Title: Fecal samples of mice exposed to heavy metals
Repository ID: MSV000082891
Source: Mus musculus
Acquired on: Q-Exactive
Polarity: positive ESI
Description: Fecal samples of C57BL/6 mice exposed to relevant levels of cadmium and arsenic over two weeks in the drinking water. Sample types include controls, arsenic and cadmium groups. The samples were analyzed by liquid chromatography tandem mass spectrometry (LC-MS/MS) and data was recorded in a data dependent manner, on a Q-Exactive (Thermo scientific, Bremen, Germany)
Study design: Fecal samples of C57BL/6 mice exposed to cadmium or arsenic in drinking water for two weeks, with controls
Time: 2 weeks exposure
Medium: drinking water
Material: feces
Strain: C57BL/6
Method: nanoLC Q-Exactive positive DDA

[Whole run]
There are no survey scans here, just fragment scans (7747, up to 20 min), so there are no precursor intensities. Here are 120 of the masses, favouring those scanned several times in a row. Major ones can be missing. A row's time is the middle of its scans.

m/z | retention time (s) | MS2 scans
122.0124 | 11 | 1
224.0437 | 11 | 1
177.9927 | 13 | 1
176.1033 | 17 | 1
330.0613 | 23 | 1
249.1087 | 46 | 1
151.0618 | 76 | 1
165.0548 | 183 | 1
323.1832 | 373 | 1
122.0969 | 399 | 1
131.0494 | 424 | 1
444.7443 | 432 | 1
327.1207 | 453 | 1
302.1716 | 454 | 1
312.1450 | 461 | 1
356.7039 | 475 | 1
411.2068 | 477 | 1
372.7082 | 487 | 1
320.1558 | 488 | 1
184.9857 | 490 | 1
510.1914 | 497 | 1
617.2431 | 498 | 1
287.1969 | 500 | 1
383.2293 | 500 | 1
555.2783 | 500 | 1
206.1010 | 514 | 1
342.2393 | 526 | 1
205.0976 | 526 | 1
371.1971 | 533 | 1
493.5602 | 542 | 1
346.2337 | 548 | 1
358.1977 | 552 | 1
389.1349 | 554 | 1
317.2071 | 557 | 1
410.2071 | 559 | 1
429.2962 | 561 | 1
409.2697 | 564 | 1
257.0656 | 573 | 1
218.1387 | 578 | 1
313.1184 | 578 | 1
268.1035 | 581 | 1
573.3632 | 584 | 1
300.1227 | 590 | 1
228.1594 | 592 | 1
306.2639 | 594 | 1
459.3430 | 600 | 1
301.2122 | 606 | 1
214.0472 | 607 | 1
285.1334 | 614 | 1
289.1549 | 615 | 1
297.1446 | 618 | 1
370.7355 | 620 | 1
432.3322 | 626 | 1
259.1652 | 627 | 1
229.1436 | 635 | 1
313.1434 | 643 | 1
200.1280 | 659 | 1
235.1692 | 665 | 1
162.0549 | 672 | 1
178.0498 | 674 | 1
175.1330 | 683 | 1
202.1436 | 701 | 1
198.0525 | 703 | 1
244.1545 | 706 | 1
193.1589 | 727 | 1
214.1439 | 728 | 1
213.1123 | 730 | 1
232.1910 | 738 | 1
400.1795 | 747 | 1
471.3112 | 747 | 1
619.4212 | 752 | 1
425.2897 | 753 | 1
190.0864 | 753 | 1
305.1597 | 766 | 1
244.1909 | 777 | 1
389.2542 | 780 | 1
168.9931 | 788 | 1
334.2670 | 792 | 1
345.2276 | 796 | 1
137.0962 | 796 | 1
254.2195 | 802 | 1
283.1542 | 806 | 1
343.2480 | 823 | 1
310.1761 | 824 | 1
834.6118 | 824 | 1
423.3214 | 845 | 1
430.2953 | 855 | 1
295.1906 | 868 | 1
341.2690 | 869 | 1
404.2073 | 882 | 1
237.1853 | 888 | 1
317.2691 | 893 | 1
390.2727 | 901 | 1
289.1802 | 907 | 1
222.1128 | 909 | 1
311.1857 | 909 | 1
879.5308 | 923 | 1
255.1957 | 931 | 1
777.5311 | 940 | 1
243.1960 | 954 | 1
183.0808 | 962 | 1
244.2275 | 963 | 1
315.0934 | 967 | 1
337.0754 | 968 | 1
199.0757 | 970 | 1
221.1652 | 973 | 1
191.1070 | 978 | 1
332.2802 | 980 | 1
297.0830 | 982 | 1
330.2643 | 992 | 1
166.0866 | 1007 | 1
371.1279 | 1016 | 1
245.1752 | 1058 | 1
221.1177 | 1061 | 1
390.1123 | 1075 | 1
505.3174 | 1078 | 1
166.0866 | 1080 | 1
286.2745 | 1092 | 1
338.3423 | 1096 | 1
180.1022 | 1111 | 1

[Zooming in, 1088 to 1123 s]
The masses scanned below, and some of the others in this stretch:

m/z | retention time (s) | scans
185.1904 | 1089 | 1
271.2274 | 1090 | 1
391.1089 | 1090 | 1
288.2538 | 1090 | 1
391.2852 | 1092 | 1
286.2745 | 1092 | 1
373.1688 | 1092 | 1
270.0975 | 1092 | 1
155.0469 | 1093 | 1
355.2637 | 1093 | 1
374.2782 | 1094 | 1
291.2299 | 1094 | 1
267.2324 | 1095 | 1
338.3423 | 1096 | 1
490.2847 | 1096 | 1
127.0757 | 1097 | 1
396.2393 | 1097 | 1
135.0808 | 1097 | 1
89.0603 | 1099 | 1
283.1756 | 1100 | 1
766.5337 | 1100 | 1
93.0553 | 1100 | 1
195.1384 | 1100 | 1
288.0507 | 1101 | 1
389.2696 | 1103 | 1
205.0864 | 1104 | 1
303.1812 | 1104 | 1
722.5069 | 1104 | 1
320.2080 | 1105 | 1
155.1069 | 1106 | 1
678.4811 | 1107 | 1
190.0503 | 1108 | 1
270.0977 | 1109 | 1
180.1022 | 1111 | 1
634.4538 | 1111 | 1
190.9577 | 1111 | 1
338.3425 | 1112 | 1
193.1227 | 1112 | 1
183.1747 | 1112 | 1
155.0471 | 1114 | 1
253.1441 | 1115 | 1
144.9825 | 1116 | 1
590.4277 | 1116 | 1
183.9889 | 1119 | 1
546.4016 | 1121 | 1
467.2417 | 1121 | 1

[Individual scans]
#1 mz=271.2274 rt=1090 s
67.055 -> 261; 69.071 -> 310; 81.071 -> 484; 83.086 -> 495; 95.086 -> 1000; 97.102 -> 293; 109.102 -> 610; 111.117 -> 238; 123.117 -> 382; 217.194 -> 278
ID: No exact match. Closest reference: Neodihydroprotolichesterinic acid, CC1C(=O)OC(CCCCCCCCCC(C)(C)C)C1C(=O)O ([M+H]+ 327.2530), shifted by -56.0262 (-C3H4O). Formula C16H30O3, [M+H]+. The formula is firmer than the structure.
Fragment ions:
  m/z 67.055 C5H7+
  m/z 69.071 C5H9+
  m/z 81.071 C6H9+
  m/z 83.086 C6H11+
  m/z 95.086 C7H11+
  m/z 97.102 C7H13+
  m/z 109.102 C8H13+
  m/z 111.117 C8H15+
  m/z 123.117 C9H15+

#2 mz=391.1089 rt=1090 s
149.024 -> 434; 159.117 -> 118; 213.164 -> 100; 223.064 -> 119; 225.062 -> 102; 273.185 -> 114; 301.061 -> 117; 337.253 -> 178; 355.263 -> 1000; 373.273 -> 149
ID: Fragments with one fitting formula: 159.117 C12H15+.

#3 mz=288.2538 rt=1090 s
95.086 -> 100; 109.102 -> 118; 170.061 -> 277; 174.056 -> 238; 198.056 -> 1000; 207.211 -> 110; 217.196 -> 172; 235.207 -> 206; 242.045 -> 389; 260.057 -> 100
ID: Likely formula C16H30O3 ([M+NH4]+, ion C16H34NO3+). Some main peaks are unassigned, so the spectrum may be mixed.

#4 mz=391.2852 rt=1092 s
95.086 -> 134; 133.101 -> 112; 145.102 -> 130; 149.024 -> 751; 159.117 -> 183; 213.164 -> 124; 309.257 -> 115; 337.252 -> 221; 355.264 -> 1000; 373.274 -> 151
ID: [M+H]+ of C24H38O4; probably 12-Ketolithocholic acid, CC(CCC(=O)O)C1CCC2C3CCC4CC(O)CCC4(C)C3CC(=O)C12C or a near isomer. (p = 0.74).
Possible structures for C24H38O4 [M+H]+ (probability):
  12-Ketolithocholic acid, CC(CCC(=O)O)C1CCC2C3CCC4CC(O)CCC4(C)C3CC(=O)C12C: 28%
  3beta-Hydroxy-11-oxo-5beta-cholan-24-oic Acid, CC(CCC(=O)O)C1CCC2C3CCC4CC(O)CCC4(C)C3C(=O)CC12C: 12%
  3alpha,7beta-Dihydroxy-5beta-chol-22-en-24-oic Acid, CC(C=CC(=O)O)C1CCC2C3C(O)CC4CC(O)CCC4(C)C3CCC12C: 6%
  7beta-Hydroxy-12-oxo-5beta-cholan-24-oic Acid, CC(CCC(=O)O)C1CCC2C3C(O)CC4CCCCC4(C)C3CC(=O)C12C: 5%
  none of these: 49%
Fragment ions:
  m/z 95.086 C7H11+
  m/z 133.101 C10H13+
  m/z 145.102 C11H13+
  m/z 149.024 C8H5O3+
  m/z 159.117 C12H15+
  m/z 213.164 C16H21+
  m/z 337.252 C24H33O+ loss of 3 H2O
  m/z 355.264 C24H35O2+ loss of 2 H2O
  m/z 373.274 C24H37O3+ loss of H2O

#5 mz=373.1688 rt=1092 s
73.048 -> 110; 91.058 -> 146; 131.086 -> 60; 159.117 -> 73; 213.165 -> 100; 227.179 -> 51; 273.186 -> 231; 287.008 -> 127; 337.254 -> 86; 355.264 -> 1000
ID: Fragments with one fitting formula: 159.117 C12H15+, 131.086 C10H11+.

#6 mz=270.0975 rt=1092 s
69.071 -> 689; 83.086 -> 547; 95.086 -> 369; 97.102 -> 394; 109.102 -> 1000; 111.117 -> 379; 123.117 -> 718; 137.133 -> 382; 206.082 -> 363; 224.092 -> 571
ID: Likely formula C12H15NO6 ([M+H]+, ion C12H16NO6+). This scan alone may not settle the call. (p = 0.83).
Fragment ions:
  m/z 69.071 C5H9+
  m/z 83.086 C6H11+
  m/z 95.086 C7H11+
  m/z 97.102 C7H13+
  m/z 109.102 C8H13+
  m/z 123.117 C9H15+
  m/z 206.082 C11H12NO3+ loss of CH2O2 + H2O
  m/z 224.092 C11H14NO4+ loss of CH2O2

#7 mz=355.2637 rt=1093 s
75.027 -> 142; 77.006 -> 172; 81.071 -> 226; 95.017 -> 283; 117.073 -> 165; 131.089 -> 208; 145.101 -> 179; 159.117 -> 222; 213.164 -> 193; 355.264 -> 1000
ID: Likely formula C24H38O4 ([M+H-2H2O]+, ion C24H35O2+). (p = 0.74).
Possible structures for C24H38O4 [M+H-2H2O]+ (probability):
  3a,7k-chenodeoxy-cholic-acid, CC(CCC(=O)O)C1CCC2C3C(=O)CC4CC(O)CCC4(C)C3CCC12C: 5%
  3alpha,12beta-Dihydroxy-5beta-chol-6-en-24-oic Acid, CC(CCC(=O)O)C1CCC2C3C=CC4CC(O)CCC4(C)C3CC(O)C12C: 4%
  7alpha,12alpha-Dihydroxy-5beta-chol-2-en-24-oic Acid, CC(CCC(=O)O)C1CCC2C3C(O)CC4CC=CCC4(C)C3CC(O)C12C: 4%
  CC(CCC(=O)O)C1CCC2C3CC(=O)C4CC(O)CCC4(C)C3CCC12C: 3%
  none of these: 84%
Fragment ions:
  m/z 81.071 C6H9+
  m/z 145.101 C11H13+
  m/z 159.117 C12H15+
  m/z 213.164 C16H21+
  m/z 355.264 C24H35O2+ (precursor)

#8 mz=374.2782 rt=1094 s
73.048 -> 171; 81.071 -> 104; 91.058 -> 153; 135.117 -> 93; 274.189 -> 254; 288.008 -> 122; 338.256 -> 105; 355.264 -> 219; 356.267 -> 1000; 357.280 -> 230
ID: Composition C24H37O3+; not identified further. What was isolated is the M+1 isotope of that ion.

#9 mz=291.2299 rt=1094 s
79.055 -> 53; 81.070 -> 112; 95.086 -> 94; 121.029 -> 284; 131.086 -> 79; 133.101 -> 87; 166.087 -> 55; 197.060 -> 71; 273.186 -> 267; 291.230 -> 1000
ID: Composition C17H32NaO2+; not identified further. Another ion of the same compound would help confirm this.

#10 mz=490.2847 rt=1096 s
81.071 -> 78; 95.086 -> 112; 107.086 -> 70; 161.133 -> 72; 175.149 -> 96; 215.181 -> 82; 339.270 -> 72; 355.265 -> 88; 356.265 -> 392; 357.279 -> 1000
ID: Fragments with one fitting formula: 161.133 C12H17+, 107.086 C8H11+, 95.086 C7H11+, 81.071 C6H9+.

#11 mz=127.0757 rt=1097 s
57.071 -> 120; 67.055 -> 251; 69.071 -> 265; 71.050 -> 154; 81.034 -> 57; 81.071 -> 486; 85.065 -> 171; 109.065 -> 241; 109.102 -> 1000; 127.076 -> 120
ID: Likely formula C7H10O2 ([M+H]+, ion C7H11O2+). (p = 0.87).
Fragment ions:
  m/z 57.071 C4H9+ loss of C3H2O2
  m/z 67.055 C5H7+ loss of C2H4O2
  m/z 69.071 C5H9+ loss of C2H2O2
  m/z 71.050 C4H7O+ loss of C3H4O
  m/z 81.034 C5H5O+ loss of C2H6O
  m/z 81.071 C6H9+ loss of CH2O2
  m/z 85.065 C5H9O+ loss of C2H2O
  m/z 109.065 C7H9O+ loss of H2O
  m/z 127.076 C7H11O2+ (precursor)

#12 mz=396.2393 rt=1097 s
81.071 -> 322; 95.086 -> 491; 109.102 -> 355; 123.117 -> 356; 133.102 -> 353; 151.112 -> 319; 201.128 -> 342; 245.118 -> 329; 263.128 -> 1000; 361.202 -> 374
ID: Likely formula C21H30O6 ([M+NH4]+, ion C21H34NO6+). (p = 0.85).
Fragment ions:
  m/z 81.071 C6H9+
  m/z 95.086 C7H11+
  m/z 109.102 C8H13+
  m/z 123.117 C9H15+
  m/z 133.102 C10H13+
  m/z 151.112 C10H15O+
  m/z 201.128 C14H17O+
  m/z 263.128 C15H19O4+
  m/z 361.202 C21H29O5+ loss of H2O + NH3

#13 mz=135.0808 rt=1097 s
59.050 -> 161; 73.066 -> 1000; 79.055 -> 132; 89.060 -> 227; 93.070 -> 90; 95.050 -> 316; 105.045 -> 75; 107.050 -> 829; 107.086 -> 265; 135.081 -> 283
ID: Composition C9H11O+; not identified further. (p = 1.00).
Fragment ions:
  m/z 59.050 C3H7O+ loss of C6H4
  m/z 79.055 C6H7+ loss of C3H4O
  m/z 93.070 C7H9+ loss of C2H2O
  m/z 95.050 C6H7O+ loss of C3H4
  m/z 107.050 C7H7O+ loss of C2H4
  m/z 107.086 C8H11+ loss of CO
  m/z 135.081 C9H11O+ (precursor)

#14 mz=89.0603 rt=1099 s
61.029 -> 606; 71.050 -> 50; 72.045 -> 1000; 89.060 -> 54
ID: Likely formula C4H8O2 ([M+H]+, ion C4H9O2+). Some main peaks are unassigned, so the spectrum may be mixed.

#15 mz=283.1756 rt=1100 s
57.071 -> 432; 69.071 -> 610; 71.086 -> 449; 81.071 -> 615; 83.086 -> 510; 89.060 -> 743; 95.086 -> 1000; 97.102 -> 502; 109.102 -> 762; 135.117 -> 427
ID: Likely formula C12H26O7 ([M+H]+, ion C12H27O7+). (p = 0.76).
Possible structures for C12H26O7 [M+H]+ (probability):
  Hexaethylene glycol, OCCOCCOCCOCCOCCOCCO: 29%
  none of these: 71%
Fragment ions:
  m/z 57.071 C4H9+
  m/z 69.071 C5H9+
  m/z 71.086 C5H11+
  m/z 81.071 C6H9+
  m/z 83.086 C6H11+
  m/z 89.060 C4H9O2+
  m/z 95.086 C7H11+
  m/z 97.102 C7H13+
  m/z 109.102 C8H13+
  m/z 135.117 C10H15+

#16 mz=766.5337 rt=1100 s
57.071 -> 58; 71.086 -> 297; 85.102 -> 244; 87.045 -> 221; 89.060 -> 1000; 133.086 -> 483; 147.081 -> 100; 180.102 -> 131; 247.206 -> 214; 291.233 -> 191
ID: [M+NH4]+ of C39H72O13; a weak lead is CCCCCCCCCc1ccc(OCCOCCOCCOCCOCCOCCOCCOCCOCCOCCOCCOCCO)cc1 or something close to it. (p = 0.53).
Possible structures for C39H72O13 [M+NH4]+ (probability):
  CCCCCCCCCc1ccc(OCCOCCOCCOCCOCCOCCOCCOCCOCCOCCOCCOCCO)cc1: 34%
  CCCCCCC(C)(C)c1ccc(OCCOCCOCCOCCOCCOCCOCCOCCOCCOCCOCCOCCO)cc1: 10%
  CCC(C)CCC(CC)c1ccc(OCCOCCOCCOCCOCCOCCOCCOCCOCCOCCOCCOCCO)cc1: 6%
  CCCCC(CCCC)c1ccc(OCCOCCOCCOCCOCCOCCOCCOCCOCCOCCOCCOCCO)cc1: 3%
  none of these: 47%
Fragment ions:
  m/z 57.071 C4H9+
  m/z 71.086 C5H11+
  m/z 85.102 C6H13+
  m/z 87.045 C4H7O2+
  m/z 89.060 C4H9O2+
  m/z 133.086 C6H13O3+
  m/z 147.081 C10H11O+
  m/z 180.102 C10H14NO2+
  m/z 247.206 C17H27O+
  m/z 291.233 C19H31O2+

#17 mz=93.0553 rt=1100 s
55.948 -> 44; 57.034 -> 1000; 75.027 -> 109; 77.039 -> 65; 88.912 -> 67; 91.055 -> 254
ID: Ion formula probably C3H9O3+. (p = 0.81).
Possible structures for C3H8O3 [M+H]+ (probability):
  Glycerol, OCC(O)CO: 42%
  propane-1,1,2-triol, CC(O)C(O)O: 10%
  none of these: 48%
Fragment ions:
  m/z 57.034 C3H5O+ loss of 2 H2O

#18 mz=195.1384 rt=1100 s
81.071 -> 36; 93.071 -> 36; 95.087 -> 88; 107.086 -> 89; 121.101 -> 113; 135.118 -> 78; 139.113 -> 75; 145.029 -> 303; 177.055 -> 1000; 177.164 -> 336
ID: Likely formula C12H18O2 ([M+H]+, ion C12H19O2+). Some main peaks are unassigned, so the spectrum may be mixed.

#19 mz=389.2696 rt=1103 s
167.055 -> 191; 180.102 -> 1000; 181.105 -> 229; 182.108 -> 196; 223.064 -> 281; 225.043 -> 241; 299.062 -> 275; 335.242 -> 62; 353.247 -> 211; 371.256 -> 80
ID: Ion formula probably C24H37O4+. Some main peaks are unassigned, so the spectrum may be mixed.

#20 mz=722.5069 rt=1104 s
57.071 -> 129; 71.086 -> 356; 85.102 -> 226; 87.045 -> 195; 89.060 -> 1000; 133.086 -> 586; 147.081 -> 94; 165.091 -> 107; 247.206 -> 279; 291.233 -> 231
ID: [M+NH4]+ of C37H68O12; a weak lead is CCCCCCCCCc1ccc(OCCOCCOCCOCCOCCOCCOCCOCCOCCOCCOCCO)cc1 or something close to it. (p = 0.53).
Possible structures for C37H68O12 [M+NH4]+ (probability):
  CCCCCCCCCc1ccc(OCCOCCOCCOCCOCCOCCOCCOCCOCCOCCOCCO)cc1: 37%
  CCCCCCC(C)(C)c1ccc(OCCOCCOCCOCCOCCOCCOCCOCCOCCOCCOCCO)cc1: 11%
  CCC(C)CCC(CC)c1ccc(OCCOCCOCCOCCOCCOCCOCCOCCOCCOCCOCCO)cc1: 6%
  none of these: 46%
Fragment ions:
  m/z 57.071 C4H9+
  m/z 71.086 C5H11+
  m/z 85.102 C6H13+
  m/z 87.045 C4H7O2+
  m/z 89.060 C4H9O2+
  m/z 133.086 C6H13O3+
  m/z 147.081 C10H11O+
  m/z 165.091 C10H13O2+
  m/z 247.206 C17H27O+
  m/z 291.233 C19H31O2+

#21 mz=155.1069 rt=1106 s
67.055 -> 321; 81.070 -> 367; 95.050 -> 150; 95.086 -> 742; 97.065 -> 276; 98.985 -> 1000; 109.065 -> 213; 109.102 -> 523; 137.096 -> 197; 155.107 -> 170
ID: Likely formula C9H14O2 ([M+H]+, ion C9H15O2+). (p = 0.85).
Fragment ions:
  m/z 67.055 C5H7+ loss of C4H8O2
  m/z 81.070 C6H9+ loss of C3H6O2
  m/z 95.050 C6H7O+ loss of C3H8O
  m/z 95.086 C7H11+ loss of C2H4O2
  m/z 97.065 C6H9O+ loss of C3H6O
  m/z 109.065 C7H9O+ loss of C2H6O
  m/z 109.102 C8H13+ loss of CH2O2
  m/z 137.096 C9H13O+ loss of H2O
  m/z 155.107 C9H15O2+ (precursor)

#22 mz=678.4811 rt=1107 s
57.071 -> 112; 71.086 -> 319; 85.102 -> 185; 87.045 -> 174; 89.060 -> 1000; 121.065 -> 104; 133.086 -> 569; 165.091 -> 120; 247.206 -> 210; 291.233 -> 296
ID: Likely formula C35H64O11 ([M+NH4]+, ion C35H68NO11+). (p = 0.99).
Possible structures for C35H64O11 [M+NH4]+ (probability):
  CCCCCCCCCc1ccc(OCCOCCOCCOCCOCCOCCOCCOCCOCCOCCO)cc1: 29%
  CCCCCCC(C)(C)c1ccc(OCCOCCOCCOCCOCCOCCOCCOCCOCCOCCO)cc1: 14%
  CC(C)C(C)CC(C)(C)c1ccc(OCCOCCOCCOCCOCCOCCOCCOCCOCCOCCO)cc1: 6%
  CC(C)CCCCCCc1ccc(OCCOCCOCCOCCOCCOCCOCCOCCOCCOCCO)cc1: 3%
  none of these: 48%
Fragment ions:
  m/z 57.071 C4H9+
  m/z 71.086 C5H11+
  m/z 85.102 C6H13+
  m/z 87.045 C4H7O2+
  m/z 89.060 C4H9O2+
  m/z 121.065 C8H9O+
  m/z 133.086 C6H13O3+
  m/z 165.091 C10H13O2+
  m/z 247.206 C17H27O+
  m/z 291.233 C19H31O2+

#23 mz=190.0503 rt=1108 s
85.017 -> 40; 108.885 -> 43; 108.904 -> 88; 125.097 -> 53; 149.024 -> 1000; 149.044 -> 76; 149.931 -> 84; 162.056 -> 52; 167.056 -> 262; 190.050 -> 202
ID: Ion formula probably C10H8NO3+. Another ion of the same compound would help confirm this. (p = 0.84).
Fragment ions:
  m/z 149.024 C8H5O3+ loss of C2H3N
  m/z 162.056 C9H8NO2+ loss of CO
  m/z 190.050 C10H8NO3+ (precursor)

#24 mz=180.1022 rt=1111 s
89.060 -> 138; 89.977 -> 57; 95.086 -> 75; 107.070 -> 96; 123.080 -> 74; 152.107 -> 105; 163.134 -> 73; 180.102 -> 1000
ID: Likely formula C10H13NO2 ([M+H]+, ion C10H14NO2+). (p = 0.88).
Possible structures for C10H13NO2 [M+H]+ (probability):
  5-ethenyl-4-methyl-6-prop-1-en-2-yl-1,4-oxazin-3-one, C=CC1=C(C(=C)C)OCC(=O)N1C: 40%
  fusaric acid, CCCCc1ccc(C(=O)O)nc1: 6%
  XMC, CNC(=O)Oc1cc(C)cc(C)c1: 5%
  none of these: 49%
Fragment ions:
  m/z 95.086 C7H11+ loss of C3H3NO2
  m/z 123.080 C8H11O+ loss of C2H3NO
  m/z 152.107 C9H14NO+ loss of CO
  m/z 180.102 C10H14NO2+ (precursor)

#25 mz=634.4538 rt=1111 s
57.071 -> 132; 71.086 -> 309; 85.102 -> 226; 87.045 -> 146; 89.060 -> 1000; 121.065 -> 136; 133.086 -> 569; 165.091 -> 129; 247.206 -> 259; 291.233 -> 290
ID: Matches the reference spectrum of Nonoxynol-9. Formula C33H60O10, ion [M+NH4]+, structure CCCCCCCCCc1ccc(OCCOCCOCCOCCOCCOCCOCCOCCOCCO)cc1.
Fragment ions:
  m/z 57.071 C4H9+ (piece *CCCC)
  m/z 71.086 C5H11+ (piece *CCCCC)
  m/z 85.102 C6H13+ (piece *CCCCCC)
  m/z 87.045 C4H7O2+
  m/z 89.060 C4H9O2+ (piece *CCOCCO)
  m/z 121.065 C8H9O+
  m/z 133.086 C6H13O3+ (piece *CCOCCOCCO)
  m/z 165.091 C10H13O2+
  m/z 247.206 C17H27O+ (piece *CCOc1ccc(CCCCCCCCC)cc1)
  m/z 291.233 C19H31O2+ (piece *CCOCCOc1ccc(CCCCCCCCC)cc1)

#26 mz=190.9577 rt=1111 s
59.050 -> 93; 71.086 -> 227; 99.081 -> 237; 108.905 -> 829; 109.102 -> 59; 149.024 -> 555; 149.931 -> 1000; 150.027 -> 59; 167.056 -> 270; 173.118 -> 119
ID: Unassigned.

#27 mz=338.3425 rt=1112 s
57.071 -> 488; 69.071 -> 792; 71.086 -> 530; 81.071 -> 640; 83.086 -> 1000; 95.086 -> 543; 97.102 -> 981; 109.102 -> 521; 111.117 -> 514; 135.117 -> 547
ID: C22H43NO, seen as [M+H]+: FA 22:1 amide.
Fragment ions:
  m/z 57.071 C4H9+
  m/z 69.071 C5H9+
  m/z 71.086 C5H11+
  m/z 81.071 C6H9+
  m/z 83.086 C6H11+
  m/z 95.086 C7H11+
  m/z 97.102 C7H13+
  m/z 109.102 C8H13+
  m/z 111.117 C8H15+
  m/z 135.117 C10H15+

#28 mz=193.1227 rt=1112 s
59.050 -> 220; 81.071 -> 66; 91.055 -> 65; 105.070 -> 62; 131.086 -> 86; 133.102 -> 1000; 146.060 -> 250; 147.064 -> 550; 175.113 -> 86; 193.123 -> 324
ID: Likely formula C12H16O2 ([M+H]+, ion C12H17O2+). (p = 0.84).
Fragment ions:
  m/z 59.050 C3H7O+
  m/z 81.071 C6H9+
  m/z 91.055 C7H7+
  m/z 105.070 C8H9+ loss of C4H8O2
  m/z 131.086 C10H11+ loss of C2H6O2
  m/z 133.102 C10H13+ loss of C2H4O2
  m/z 175.113 C12H15O+ loss of H2O
  m/z 193.123 C12H17O2+ (precursor)

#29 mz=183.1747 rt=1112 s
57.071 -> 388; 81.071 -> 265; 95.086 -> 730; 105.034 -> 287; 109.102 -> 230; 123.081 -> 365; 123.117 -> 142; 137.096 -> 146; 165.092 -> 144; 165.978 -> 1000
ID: Likely formula C12H22O ([M+H]+, ion C12H23O+).

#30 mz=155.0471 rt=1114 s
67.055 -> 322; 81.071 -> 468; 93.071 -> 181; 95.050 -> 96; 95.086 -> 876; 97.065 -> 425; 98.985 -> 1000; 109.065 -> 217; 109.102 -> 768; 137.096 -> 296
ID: Mass differences fit C4H8 to 98.985. Fragments with one fitting formula: 67.055 C5H7+.

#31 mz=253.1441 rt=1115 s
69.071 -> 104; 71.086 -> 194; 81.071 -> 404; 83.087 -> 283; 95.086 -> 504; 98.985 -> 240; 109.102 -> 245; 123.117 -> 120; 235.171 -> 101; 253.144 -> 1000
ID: Ion formula probably C14H21O4+. (p = 0.76).
Fragment ions:
  m/z 69.071 C5H9+
  m/z 71.086 C5H11+
  m/z 81.071 C6H9+
  m/z 83.087 C6H11+
  m/z 95.086 C7H11+
  m/z 109.102 C8H13+
  m/z 123.117 C9H15+
  m/z 253.144 C14H21O4+ (precursor)

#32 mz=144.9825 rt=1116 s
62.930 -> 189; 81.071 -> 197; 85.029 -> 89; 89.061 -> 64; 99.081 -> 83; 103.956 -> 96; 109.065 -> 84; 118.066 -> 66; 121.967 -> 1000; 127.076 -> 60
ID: Reads as inorganic or metal-containing ion. This scan alone may not settle the call. (p = 0.78)

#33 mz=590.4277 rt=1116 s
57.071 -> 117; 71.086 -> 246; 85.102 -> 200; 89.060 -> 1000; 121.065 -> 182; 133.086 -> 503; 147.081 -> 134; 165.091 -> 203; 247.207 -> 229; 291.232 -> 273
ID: Likely formula C31H56O9 ([M+NH4]+, ion C31H60NO9+). (p = 0.98).
Possible structures for C31H56O9 [M+NH4]+ (probability):
  CCCCCCCCCc1ccc(OCCOCCOCCOCCOCCOCCOCCOCCO)cc1: 42%
  CCCCCCC(C)(C)c1ccc(OCCOCCOCCOCCOCCOCCOCCOCCO)cc1: 7%
  CCC(C)CCC(CC)c1ccc(OCCOCCOCCOCCOCCOCCOCCOCCO)cc1: 3%
  none of these: 48%
Fragment ions:
  m/z 57.071 C4H9+
  m/z 71.086 C5H11+
  m/z 85.102 C6H13+
  m/z 121.065 C8H9O+
  m/z 147.081 C10H11O+
  m/z 165.091 C10H13O2+
  m/z 247.207 C17H27O+
  m/z 291.232 C19H31O2+

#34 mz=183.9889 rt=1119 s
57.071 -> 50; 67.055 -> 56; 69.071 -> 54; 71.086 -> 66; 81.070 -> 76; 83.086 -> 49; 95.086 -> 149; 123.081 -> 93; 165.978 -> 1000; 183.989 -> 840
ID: Ion formula probably C7H6NOS2+. (p = 0.58).
Possible structures for C7H5NOS2 [M+H]+ (probability):
  2-hydroxysulfanyl-1,3-benzothiazole, OSc1nc2ccccc2s1: 42%
  none of these: 58%
Fragment ions:
  m/z 165.978 C7H4NS2+ loss of H2O
  m/z 183.989 C7H6NOS2+ (precursor)

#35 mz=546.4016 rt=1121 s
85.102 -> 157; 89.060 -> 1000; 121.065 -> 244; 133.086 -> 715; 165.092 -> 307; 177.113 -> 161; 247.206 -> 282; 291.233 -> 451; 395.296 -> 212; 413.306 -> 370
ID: [M+NH4]+ of C29H52O8; a weak lead is CCCCCCCCCc1ccc(OCCOCCOCCOCCOCCOCCOCCO)cc1 or something close to it. (p = 0.52).
Possible structures for C29H52O8 [M+NH4]+ (probability):
  CCCCCCCCCc1ccc(OCCOCCOCCOCCOCCOCCOCCO)cc1: 21%
  CCCCCCC(C)(C)c1ccc(OCCOCCOCCOCCOCCOCCOCCO)cc1: 18%
  none of these: 61%
Fragment ions:
  m/z 85.102 C6H13+
  m/z 121.065 C8H9O+
  m/z 165.092 C10H13O2+
  m/z 247.206 C17H27O+
  m/z 291.233 C19H31O2+
  m/z 413.306 C27H41O3+

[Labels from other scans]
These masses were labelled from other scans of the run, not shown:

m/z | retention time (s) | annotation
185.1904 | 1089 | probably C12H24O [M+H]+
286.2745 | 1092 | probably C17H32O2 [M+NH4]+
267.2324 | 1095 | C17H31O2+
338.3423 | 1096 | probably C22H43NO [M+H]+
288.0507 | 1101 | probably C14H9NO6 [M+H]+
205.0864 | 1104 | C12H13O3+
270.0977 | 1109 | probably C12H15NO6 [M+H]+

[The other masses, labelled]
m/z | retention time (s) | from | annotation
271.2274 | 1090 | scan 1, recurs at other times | probably C16H30O3 [M+H]+ (perhaps background, or a peak's tail)
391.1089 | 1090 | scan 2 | not assigned
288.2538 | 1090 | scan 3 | probably C16H30O3 [M+NH4]+ (the spectrum may be mixed)
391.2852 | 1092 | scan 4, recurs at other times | likely 12-Ketolithocholic acid or an isomer, C24H38O4 [M+H]+ (perhaps background, or a peak's tail)
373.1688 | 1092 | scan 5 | not assigned
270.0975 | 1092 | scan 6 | probably C12H15NO6 [M+H]+
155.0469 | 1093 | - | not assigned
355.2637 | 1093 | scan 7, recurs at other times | probably C24H38O4 [M+H-2H2O]+ (perhaps background, or a peak's tail)
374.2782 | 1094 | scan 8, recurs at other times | perhaps an isotope peak of C24H37O3+ (perhaps background, or a peak's tail)
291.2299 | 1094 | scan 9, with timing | probably [M+Na]+ of the molecule that gives 286.2745 (C17H32O2)
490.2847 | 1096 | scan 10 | not assigned
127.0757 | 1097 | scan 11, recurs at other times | probably C7H10O2 [M+H]+ (perhaps background, or a peak's tail)
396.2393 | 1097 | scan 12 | probably C21H30O6 [M+NH4]+
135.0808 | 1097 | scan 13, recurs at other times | C9H11O+ (perhaps background, or a peak's tail)
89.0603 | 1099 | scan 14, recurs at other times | probably C4H8O2 [M+H]+ (the spectrum may be mixed) (perhaps background, or a peak's tail)
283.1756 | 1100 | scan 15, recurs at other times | probably C12H26O7 [M+H]+ (perhaps background, or a peak's tail)
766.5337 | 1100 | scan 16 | tentatively CCCCCCCCCc1ccc(OCCOCCOCCOCCOCCOCCOCCOCCOCCOCCOCCOCCO)cc1 or an isomer, C39H72O13 [M+NH4]+, usually a lab contaminant
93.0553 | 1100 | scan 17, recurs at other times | tentatively C3H9O3+ (perhaps background, or a peak's tail)
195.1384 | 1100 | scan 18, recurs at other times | probably C12H18O2 [M+H]+ (the spectrum may be mixed) (perhaps background, or a peak's tail)
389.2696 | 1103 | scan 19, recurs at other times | tentatively C24H37O4+ (the spectrum may be mixed) (perhaps background, or a peak's tail)
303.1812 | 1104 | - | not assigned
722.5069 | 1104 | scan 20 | tentatively CCCCCCCCCc1ccc(OCCOCCOCCOCCOCCOCCOCCOCCOCCOCCOCCO)cc1 or an isomer, C37H68O12 [M+NH4]+, usually a lab contaminant
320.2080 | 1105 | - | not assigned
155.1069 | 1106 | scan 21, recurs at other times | probably C9H14O2 [M+H]+ (perhaps background, or a peak's tail)
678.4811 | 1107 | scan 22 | probably C35H64O11 [M+NH4]+
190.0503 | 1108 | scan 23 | tentatively C10H8NO3+
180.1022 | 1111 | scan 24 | probably C10H13NO2 [M+H]+
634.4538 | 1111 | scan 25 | putatively Nonoxynol-9, C33H60O10 [M+NH4]+, usually a lab contaminant
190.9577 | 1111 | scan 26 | not assigned
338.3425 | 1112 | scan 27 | putatively FA 22:1 amide, C22H43NO [M+H]+, usually a lab contaminant
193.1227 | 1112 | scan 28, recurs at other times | probably C12H16O2 [M+H]+ (perhaps background, or a peak's tail)
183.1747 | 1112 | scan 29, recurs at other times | probably C12H22O [M+H]+ (perhaps background, or a peak's tail)
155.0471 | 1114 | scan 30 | not assigned
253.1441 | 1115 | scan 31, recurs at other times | tentatively C14H21O4+ (perhaps background, or a peak's tail)
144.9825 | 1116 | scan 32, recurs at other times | probably an inorganic or metal-containing ion (perhaps background, or a peak's tail)
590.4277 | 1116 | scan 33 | probably C31H56O9 [M+NH4]+
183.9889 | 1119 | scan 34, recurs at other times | tentatively C7H6NOS2+ (perhaps background, or a peak's tail)
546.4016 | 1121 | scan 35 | tentatively CCCCCCCCCc1ccc(OCCOCCOCCOCCOCCOCCOCCO)cc1 or an isomer, C29H52O8 [M+NH4]+, usually a lab contaminant
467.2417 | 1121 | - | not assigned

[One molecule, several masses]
- At 1092 s, 2 masses probably come from one molecule, C17H32O2: 286.2745 [M+NH4]+ and 291.2299 [M+Na]+.